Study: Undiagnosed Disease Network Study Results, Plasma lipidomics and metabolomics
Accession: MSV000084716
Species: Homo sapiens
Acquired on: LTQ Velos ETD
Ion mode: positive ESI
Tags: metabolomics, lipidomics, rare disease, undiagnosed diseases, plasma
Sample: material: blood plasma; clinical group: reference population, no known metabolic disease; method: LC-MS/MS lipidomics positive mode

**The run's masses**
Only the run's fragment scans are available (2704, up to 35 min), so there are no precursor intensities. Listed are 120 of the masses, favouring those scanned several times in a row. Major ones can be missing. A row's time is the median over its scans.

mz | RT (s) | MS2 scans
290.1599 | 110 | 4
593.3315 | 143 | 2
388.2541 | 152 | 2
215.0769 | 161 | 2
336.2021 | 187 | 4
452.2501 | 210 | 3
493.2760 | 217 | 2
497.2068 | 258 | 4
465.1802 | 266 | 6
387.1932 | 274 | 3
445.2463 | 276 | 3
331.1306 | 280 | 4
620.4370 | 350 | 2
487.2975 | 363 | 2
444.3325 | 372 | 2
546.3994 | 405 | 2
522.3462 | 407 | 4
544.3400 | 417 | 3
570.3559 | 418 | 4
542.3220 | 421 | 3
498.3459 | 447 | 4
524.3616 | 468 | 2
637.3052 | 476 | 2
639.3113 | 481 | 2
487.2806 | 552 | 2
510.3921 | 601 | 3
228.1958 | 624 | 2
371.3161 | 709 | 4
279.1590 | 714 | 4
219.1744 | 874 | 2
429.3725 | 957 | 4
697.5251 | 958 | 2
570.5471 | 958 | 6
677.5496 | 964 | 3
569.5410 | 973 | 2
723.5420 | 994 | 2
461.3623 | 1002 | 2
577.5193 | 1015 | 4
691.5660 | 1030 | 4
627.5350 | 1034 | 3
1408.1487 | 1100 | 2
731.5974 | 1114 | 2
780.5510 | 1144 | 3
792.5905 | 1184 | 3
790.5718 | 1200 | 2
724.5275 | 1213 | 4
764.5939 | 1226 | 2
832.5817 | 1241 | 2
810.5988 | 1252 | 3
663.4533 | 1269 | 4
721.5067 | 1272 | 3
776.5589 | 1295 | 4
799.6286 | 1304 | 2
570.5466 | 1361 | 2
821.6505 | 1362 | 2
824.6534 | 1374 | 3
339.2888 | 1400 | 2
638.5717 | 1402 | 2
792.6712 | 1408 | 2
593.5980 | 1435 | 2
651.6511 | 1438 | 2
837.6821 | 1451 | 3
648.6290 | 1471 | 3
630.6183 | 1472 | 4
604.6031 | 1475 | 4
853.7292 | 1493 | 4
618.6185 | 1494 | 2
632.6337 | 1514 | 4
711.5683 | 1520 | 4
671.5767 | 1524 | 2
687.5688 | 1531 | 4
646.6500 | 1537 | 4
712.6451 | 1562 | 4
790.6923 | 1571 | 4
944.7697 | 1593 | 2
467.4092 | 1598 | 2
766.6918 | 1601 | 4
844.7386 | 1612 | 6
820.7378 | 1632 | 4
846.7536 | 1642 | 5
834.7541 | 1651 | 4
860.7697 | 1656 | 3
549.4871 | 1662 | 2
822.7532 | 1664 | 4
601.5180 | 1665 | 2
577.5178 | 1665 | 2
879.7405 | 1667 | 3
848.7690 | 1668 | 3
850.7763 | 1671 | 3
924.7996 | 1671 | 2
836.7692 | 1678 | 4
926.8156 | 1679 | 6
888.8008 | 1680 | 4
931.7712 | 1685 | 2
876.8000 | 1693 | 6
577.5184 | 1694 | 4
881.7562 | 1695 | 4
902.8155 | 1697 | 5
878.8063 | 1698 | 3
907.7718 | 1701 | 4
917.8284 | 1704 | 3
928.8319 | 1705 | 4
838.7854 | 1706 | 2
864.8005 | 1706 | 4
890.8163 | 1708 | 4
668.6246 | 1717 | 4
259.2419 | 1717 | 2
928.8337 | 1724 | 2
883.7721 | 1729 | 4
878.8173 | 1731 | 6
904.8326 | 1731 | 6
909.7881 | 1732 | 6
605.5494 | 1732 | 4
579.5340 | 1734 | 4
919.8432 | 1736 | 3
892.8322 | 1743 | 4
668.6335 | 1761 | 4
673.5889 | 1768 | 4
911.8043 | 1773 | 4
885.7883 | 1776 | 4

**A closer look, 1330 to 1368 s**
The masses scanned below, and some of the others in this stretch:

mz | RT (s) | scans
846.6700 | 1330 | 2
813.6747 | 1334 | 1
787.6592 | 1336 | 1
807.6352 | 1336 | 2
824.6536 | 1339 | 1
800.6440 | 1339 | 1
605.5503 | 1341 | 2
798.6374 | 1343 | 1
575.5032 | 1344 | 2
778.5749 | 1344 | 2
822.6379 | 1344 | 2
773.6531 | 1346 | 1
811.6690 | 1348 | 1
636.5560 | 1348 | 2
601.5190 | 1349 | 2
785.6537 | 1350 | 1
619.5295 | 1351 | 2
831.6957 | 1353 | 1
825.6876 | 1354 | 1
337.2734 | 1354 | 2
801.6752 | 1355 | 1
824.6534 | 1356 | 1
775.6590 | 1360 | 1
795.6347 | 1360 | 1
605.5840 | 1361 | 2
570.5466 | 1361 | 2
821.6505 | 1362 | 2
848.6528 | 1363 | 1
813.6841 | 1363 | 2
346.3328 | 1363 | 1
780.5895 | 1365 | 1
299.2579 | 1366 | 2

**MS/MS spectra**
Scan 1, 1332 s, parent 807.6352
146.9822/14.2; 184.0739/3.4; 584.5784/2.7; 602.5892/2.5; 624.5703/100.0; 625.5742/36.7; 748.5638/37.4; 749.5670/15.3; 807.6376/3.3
Lipid SM 40:2;O2 (C45H89N2O6P, [M+Na]+); chains and positions are not fixed.
Assigned peaks:
  807.6376 = C45H89N2NaO6P+ precursor
  748.5638 = C42H80NNaO6P+
  146.9822 = C2H5NaO4P+

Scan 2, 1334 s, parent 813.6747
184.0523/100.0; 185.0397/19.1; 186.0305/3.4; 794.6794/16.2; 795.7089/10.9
Tentatively the lipid SM 42:3;O2 (C47H91N2O6P, [M+H]+). What was isolated is the M+2 isotope of that ion.

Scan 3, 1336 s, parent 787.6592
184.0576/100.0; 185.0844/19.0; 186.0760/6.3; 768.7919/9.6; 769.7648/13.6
Tentative composition C45H90N2O6P+. What was isolated is the M+2 isotope of that ion.

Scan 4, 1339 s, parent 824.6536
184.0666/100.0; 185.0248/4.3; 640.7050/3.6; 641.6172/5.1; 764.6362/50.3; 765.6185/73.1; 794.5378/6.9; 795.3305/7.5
Tentative composition C48H91NO7P+. A better scan would help confirm this.

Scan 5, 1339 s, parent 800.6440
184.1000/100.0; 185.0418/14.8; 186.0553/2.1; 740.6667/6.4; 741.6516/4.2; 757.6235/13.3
Tentative composition C46H89NO7P+. What was isolated is the M+2 isotope of that ion.

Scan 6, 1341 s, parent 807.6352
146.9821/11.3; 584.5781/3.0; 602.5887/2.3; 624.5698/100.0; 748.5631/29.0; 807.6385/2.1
Tentatively the lipid SM 40:2;O2 (C45H89N2O6P, [M+Na]+).
Assigned peaks:
  807.6385 = C45H89N2NaO6P+ precursor
  748.5631 = C42H80NNaO6P+
  146.9821 = C2H5NaO4P+

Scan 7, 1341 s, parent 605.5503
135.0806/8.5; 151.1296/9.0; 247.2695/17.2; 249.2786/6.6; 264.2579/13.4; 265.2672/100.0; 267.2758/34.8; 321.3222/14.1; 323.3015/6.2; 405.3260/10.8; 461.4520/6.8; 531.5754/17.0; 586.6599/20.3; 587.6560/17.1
The ion is C39H73O4+. A better scan would help confirm this.

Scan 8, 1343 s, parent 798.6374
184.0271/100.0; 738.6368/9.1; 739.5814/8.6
Tentative composition C46H89NO7P+. A better scan would help confirm this.

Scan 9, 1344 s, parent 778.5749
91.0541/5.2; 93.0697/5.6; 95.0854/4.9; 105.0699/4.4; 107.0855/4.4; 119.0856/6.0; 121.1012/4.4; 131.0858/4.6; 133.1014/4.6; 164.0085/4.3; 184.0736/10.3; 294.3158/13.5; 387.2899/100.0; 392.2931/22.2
The ion is C45H81NO7P+.
Assigned peaks:
  392.2931 = C20H43NO4P+
  387.2899 = C25H39O3+
  294.3158 = C20H40N+
  184.0736 = C5H15NO4P+
  133.1014 = C10H13+
  131.0858 = C10H11+
  121.1012 = C9H13+
  119.0856 = C9H11+
  107.0855 = C8H11+
  105.0699 = C8H9+
  95.0854 = C7H11+
  93.0697 = C7H9+
  91.0541 = C7H7+

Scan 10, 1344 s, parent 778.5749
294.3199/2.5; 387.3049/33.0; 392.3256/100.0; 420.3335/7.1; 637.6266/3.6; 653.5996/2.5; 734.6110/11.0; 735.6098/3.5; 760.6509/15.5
Tentative composition C45H81NO7P+. A better scan would help confirm this.

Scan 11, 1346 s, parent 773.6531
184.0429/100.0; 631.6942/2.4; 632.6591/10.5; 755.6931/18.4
Tentatively the lipid PE-Cer 42:1;O2 (C44H89N2O6P, [M+H]+). A better scan would help confirm this.

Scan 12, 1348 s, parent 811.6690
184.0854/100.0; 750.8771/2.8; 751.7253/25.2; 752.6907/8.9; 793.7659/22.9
Probably SM 42:3;O2, C47H91N2O6P, as [M+H]+. A better scan would help confirm this.

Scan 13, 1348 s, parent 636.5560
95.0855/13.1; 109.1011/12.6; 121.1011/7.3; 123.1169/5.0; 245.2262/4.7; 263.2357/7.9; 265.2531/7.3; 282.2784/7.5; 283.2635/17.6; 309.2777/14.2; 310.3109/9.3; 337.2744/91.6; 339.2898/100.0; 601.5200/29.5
diacylglycerol; DG 18:1_18:2; C39H70O5; [M+NH4]+.
Assigned peaks:
  601.5200 = C39H69O4+
  339.2898 = C21H39O3+
  337.2744 = C21H37O3+
  310.3109 = C20H40NO+
  283.2635 = C18H35O2+
  282.2784 = C18H36NO+
  265.2531 = C18H33O+
  245.2262 = C18H29+
  123.1169 = C9H15+
  121.1011 = C9H13+
  109.1011 = C8H13+
  95.0855 = C7H11+

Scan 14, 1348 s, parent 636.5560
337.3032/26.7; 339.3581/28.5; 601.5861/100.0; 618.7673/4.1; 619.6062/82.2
Reads as inorganic or metal-containing ion.

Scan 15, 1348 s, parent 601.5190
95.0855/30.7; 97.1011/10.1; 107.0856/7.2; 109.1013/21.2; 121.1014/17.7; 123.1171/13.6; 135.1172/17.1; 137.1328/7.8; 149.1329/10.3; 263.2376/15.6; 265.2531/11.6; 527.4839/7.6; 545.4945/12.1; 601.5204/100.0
Appears at about the same time as scan 13, and the two masses fit one molecule, C39H70O5, as [M+NH4]+ there and [M+H-H2O]+ here. That would make the ion C39H69O4+.
Assigned peaks:
  601.5204 = C39H69O4+ precursor
  545.4945 = C36H65O3+
  527.4839 = C36H63O2+
  265.2531 = C18H33O+
  263.2376 = C18H31O+
  149.1329 = C11H17+
  137.1328 = C10H17+
  135.1172 = C10H15+
  123.1171 = C9H15+
  121.1014 = C9H13+
  109.1013 = C8H13+
  107.0856 = C8H11+
  97.1011 = C7H13+
  95.0855 = C7H11+

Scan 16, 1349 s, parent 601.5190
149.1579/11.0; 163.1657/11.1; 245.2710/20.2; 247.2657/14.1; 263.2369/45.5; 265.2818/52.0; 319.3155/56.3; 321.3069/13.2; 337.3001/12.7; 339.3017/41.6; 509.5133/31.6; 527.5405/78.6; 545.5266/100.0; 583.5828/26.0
Elutes with scan 13, and the two masses fit one molecule, C39H70O5, as [M+NH4]+ there and [M+H-H2O]+ here. So this ion is probably C39H69O4+.

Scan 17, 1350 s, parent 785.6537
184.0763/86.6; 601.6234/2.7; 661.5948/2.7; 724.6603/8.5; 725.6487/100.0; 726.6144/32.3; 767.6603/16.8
Tentative composition C45H90N2O6P+. A better scan would help confirm this.
Assigned peaks:
  726.6144 = C43H85NO5P+
  184.0763 = C12H10NO+

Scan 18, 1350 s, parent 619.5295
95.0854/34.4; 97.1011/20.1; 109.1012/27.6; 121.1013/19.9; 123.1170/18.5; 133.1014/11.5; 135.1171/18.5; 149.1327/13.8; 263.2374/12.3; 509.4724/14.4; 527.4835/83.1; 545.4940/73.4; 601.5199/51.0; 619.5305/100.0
Elutes with scan 13, and the two masses fit one molecule, C39H70O5, as [M+NH4]+ there and [M+H]+ here. That would make the ion C39H71O5+.
Assigned peaks:
  619.5305 = C39H71O5+ precursor
  601.5199 = C39H69O4+
  545.4940 = C36H65O3+
  527.4835 = C36H63O2+
  509.4724 = C36H61O+
  263.2374 = C18H31O+
  149.1327 = C11H17+
  135.1171 = C10H15+
  133.1014 = C10H13+
  123.1170 = C9H15+
  121.1013 = C9H13+
  109.1012 = C8H13+
  97.1011 = C7H13+
  95.0854 = C7H11+

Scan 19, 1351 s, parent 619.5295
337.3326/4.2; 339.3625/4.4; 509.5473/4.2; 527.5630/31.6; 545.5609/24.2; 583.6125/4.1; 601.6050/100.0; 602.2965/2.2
Elutes with scan 13, and the two masses fit one molecule, C39H70O5, as [M+NH4]+ there and [M+H]+ here. Going by this scan only: Reads as inorganic or metal-containing ion.

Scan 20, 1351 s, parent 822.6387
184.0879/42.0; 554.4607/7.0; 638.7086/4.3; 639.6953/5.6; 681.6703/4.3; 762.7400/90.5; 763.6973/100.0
Tentative composition C48H89NO7P+. A better scan would help confirm this. Some main peaks are unassigned, so the spectrum may be mixed.

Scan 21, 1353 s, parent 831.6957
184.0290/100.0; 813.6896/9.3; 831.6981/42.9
Ion C47H96N2O7P+, likely [M+H]+ of C47H95N2O7P; structure open. A better scan would help confirm this.
Assigned peaks:
  831.6981 = C47H96N2O7P+ precursor
  184.0290 = C8H9O3P+•

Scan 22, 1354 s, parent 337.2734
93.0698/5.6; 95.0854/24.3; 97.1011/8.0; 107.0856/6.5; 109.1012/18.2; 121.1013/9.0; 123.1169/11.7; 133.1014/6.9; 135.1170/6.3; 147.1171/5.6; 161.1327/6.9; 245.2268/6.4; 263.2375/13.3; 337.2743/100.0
Tentatively the lipid MG 18:2 (C21H38O4, [M+H-H2O]+).
Assigned peaks:
  337.2743 = C21H37O3+ precursor
  263.2375 = C18H31O+
  245.2268 = C18H29+
  161.1327 = C12H17+
  147.1171 = C11H15+
  135.1170 = C10H15+
  133.1014 = C10H13+
  123.1169 = C9H15+
  121.1013 = C9H13+
  109.1012 = C8H13+
  107.0856 = C8H11+
  97.1011 = C7H13+
  95.0854 = C7H11+
  93.0698 = C7H9+

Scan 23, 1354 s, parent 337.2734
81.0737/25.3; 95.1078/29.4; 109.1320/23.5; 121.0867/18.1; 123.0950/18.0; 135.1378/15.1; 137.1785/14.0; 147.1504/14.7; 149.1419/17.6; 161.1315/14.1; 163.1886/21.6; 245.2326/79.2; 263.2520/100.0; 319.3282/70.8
Tentative composition C21H37O3+. Some main peaks are unassigned, so the spectrum may be mixed.

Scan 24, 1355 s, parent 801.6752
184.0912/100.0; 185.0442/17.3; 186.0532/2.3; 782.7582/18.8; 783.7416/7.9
Tentative composition C46H92N2O6P+. What was isolated is the M+2 isotope of that ion.

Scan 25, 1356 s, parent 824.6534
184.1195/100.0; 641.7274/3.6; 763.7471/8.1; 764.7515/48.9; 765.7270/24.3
Tentative composition C48H91NO7P+. A better scan would help confirm this. Some main peaks are unassigned, so the spectrum may be mixed.

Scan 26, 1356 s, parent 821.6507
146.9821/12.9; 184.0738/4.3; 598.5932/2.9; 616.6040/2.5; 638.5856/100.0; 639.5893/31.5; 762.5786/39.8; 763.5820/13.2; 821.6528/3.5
Ion C46H91N2NaO6P+, likely [M+Na]+ of C46H91N2O6P; structure open.
Assigned peaks:
  821.6528 = C46H91N2NaO6P+ precursor
  762.5786 = C43H82NNaO6P+
  146.9821 = C2H5NaO4P+

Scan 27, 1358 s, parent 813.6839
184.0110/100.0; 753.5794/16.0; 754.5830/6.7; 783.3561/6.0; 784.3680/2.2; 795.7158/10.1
Tentative composition C47H94N2O6P+. A better scan would help confirm this.

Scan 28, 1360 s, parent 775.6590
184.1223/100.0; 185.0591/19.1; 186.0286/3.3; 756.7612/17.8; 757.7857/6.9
Tentative composition C44H90N2O6P+. What was isolated is the M+2 isotope of that ion.

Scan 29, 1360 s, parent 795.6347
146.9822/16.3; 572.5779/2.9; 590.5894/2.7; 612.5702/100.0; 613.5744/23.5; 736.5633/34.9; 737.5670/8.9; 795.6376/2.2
Ion C44H89N2NaO6P+, likely [M+Na]+ of C44H89N2O6P; structure open.
Assigned peaks:
  795.6376 = C44H89N2NaO6P+ precursor
  736.5633 = C41H80NNaO6P+
  146.9822 = C2H5NaO4P+

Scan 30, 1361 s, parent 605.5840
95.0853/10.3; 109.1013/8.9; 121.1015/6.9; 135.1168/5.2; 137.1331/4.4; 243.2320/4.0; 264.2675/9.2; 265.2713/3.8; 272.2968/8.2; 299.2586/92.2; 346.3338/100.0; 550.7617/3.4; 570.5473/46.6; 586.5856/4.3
Neutral losses: H2O + NH3 to 570.5473. By mass alone: 135.1168 C10H15+, 121.1015 C9H13+, 109.1013 C8H13+, 95.0853 C7H11+.

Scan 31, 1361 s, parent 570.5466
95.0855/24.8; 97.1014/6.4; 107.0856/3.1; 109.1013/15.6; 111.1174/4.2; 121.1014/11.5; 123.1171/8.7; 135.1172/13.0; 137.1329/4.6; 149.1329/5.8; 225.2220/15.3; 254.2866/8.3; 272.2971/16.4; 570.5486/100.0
Tentative composition C35H72NO4+. A better scan would help confirm this.
Assigned peaks:
  570.5486 = C35H72NO4+ precursor
  225.2220 = C15H29O+
  149.1329 = C11H17+
  137.1329 = C10H17+
  135.1172 = C10H15+
  123.1171 = C9H15+
  121.1014 = C9H13+
  111.1174 = C8H15+
  109.1013 = C8H13+
  107.0856 = C8H11+
  97.1014 = C7H13+
  95.0855 = C7H11+

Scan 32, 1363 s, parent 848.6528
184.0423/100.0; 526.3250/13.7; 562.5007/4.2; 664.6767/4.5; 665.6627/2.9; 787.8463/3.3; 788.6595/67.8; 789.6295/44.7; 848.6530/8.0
Tentative composition C50H91NO7P+. A better scan would help confirm this.

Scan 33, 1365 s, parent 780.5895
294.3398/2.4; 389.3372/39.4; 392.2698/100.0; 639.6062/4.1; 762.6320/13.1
The ion is C45H83NO7P+. Class: Glycerophospholipids. A better scan would help confirm this.
Assigned peaks:
  639.6062 = C44H79O2+

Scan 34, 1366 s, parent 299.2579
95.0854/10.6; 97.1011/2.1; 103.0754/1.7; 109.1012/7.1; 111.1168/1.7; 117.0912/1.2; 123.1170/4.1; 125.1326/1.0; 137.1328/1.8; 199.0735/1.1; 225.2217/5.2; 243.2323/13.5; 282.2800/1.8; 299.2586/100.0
The ion is C18H35O3+. Class: Glycerolipids.
Assigned peaks:
  299.2586 = C18H35O3+ precursor
  243.2323 = C15H31O2+
  225.2217 = C15H29O+
  137.1328 = C10H17+
  125.1326 = C9H17+
  123.1170 = C9H15+
  117.0912 = C6H13O2+
  111.1168 = C8H15+
  109.1012 = C8H13+
  103.0754 = C5H11O2+
  97.1011 = C7H13+
  95.0854 = C7H11+

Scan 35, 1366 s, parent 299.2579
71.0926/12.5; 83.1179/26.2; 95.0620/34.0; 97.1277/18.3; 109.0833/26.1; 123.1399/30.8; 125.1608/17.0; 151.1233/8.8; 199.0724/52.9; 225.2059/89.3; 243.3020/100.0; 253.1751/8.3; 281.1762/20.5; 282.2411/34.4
Tentative composition C18H35O3+. A better scan would help confirm this. Some main peaks are unassigned, so the spectrum may be mixed.

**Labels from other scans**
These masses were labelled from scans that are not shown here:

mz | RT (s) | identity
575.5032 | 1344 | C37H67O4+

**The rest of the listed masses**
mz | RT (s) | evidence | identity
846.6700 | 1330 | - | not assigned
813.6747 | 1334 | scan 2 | perhaps an isotope peak of C47H92N2O6P+
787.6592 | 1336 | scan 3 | perhaps an isotope peak of C45H90N2O6P+
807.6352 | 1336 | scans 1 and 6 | SM 40:2;O2, C45H89N2O6P [M+Na]+
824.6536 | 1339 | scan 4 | tentatively C48H91NO7P+
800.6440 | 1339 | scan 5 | perhaps an isotope peak of C46H89NO7P+
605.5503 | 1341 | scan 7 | probably C39H73O4+
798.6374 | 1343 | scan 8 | tentatively C46H89NO7P+
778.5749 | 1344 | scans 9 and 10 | C45H81NO7P+
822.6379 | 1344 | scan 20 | tentatively C48H89NO7P+ (the spectrum may be mixed)
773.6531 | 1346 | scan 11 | tentatively PE-Cer 42:1;O2, C44H89N2O6P [M+H]+
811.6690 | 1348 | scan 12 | likely SM 42:3;O2, C47H91N2O6P [M+H]+
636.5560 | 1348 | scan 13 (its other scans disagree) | DG 18:1_18:2, C39H70O5 [M+NH4]+
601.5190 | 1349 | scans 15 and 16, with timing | probably [M+H-H2O]+ of the molecule that gives 636.5560 (DG 18:1_18:2)
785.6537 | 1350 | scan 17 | tentatively C45H90N2O6P+
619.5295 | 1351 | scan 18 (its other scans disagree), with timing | probably [M+H]+ of the molecule that gives 636.5560 (DG 18:1_18:2)
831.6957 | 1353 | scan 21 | probably C47H95N2O7P [M+H]+
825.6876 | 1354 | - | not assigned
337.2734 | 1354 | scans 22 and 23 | tentatively MG 18:2, C21H38O4 [M+H-H2O]+
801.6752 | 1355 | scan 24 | perhaps an isotope peak of C46H92N2O6P+
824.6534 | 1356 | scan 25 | tentatively C48H91NO7P+ (the spectrum may be mixed)
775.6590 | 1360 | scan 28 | perhaps an isotope peak of C44H90N2O6P+
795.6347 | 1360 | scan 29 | probably C44H89N2O6P [M+Na]+
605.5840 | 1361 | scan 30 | not assigned
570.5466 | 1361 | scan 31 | tentatively C35H72NO4+
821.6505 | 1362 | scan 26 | probably C46H91N2O6P [M+Na]+
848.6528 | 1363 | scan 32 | tentatively C50H91NO7P+
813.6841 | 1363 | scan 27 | tentatively C47H94N2O6P+
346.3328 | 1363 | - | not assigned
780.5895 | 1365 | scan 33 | probably C45H83NO7P+
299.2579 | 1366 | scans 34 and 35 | C18H35O3+

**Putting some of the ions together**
- At 1348 s, 3 masses probably come from one molecule, DG 18:1_18:2 (C39H70O5): 636.5560 [M+NH4]+, 619.5295 [M+H]+ and 601.5190 [M+H-H2O]+.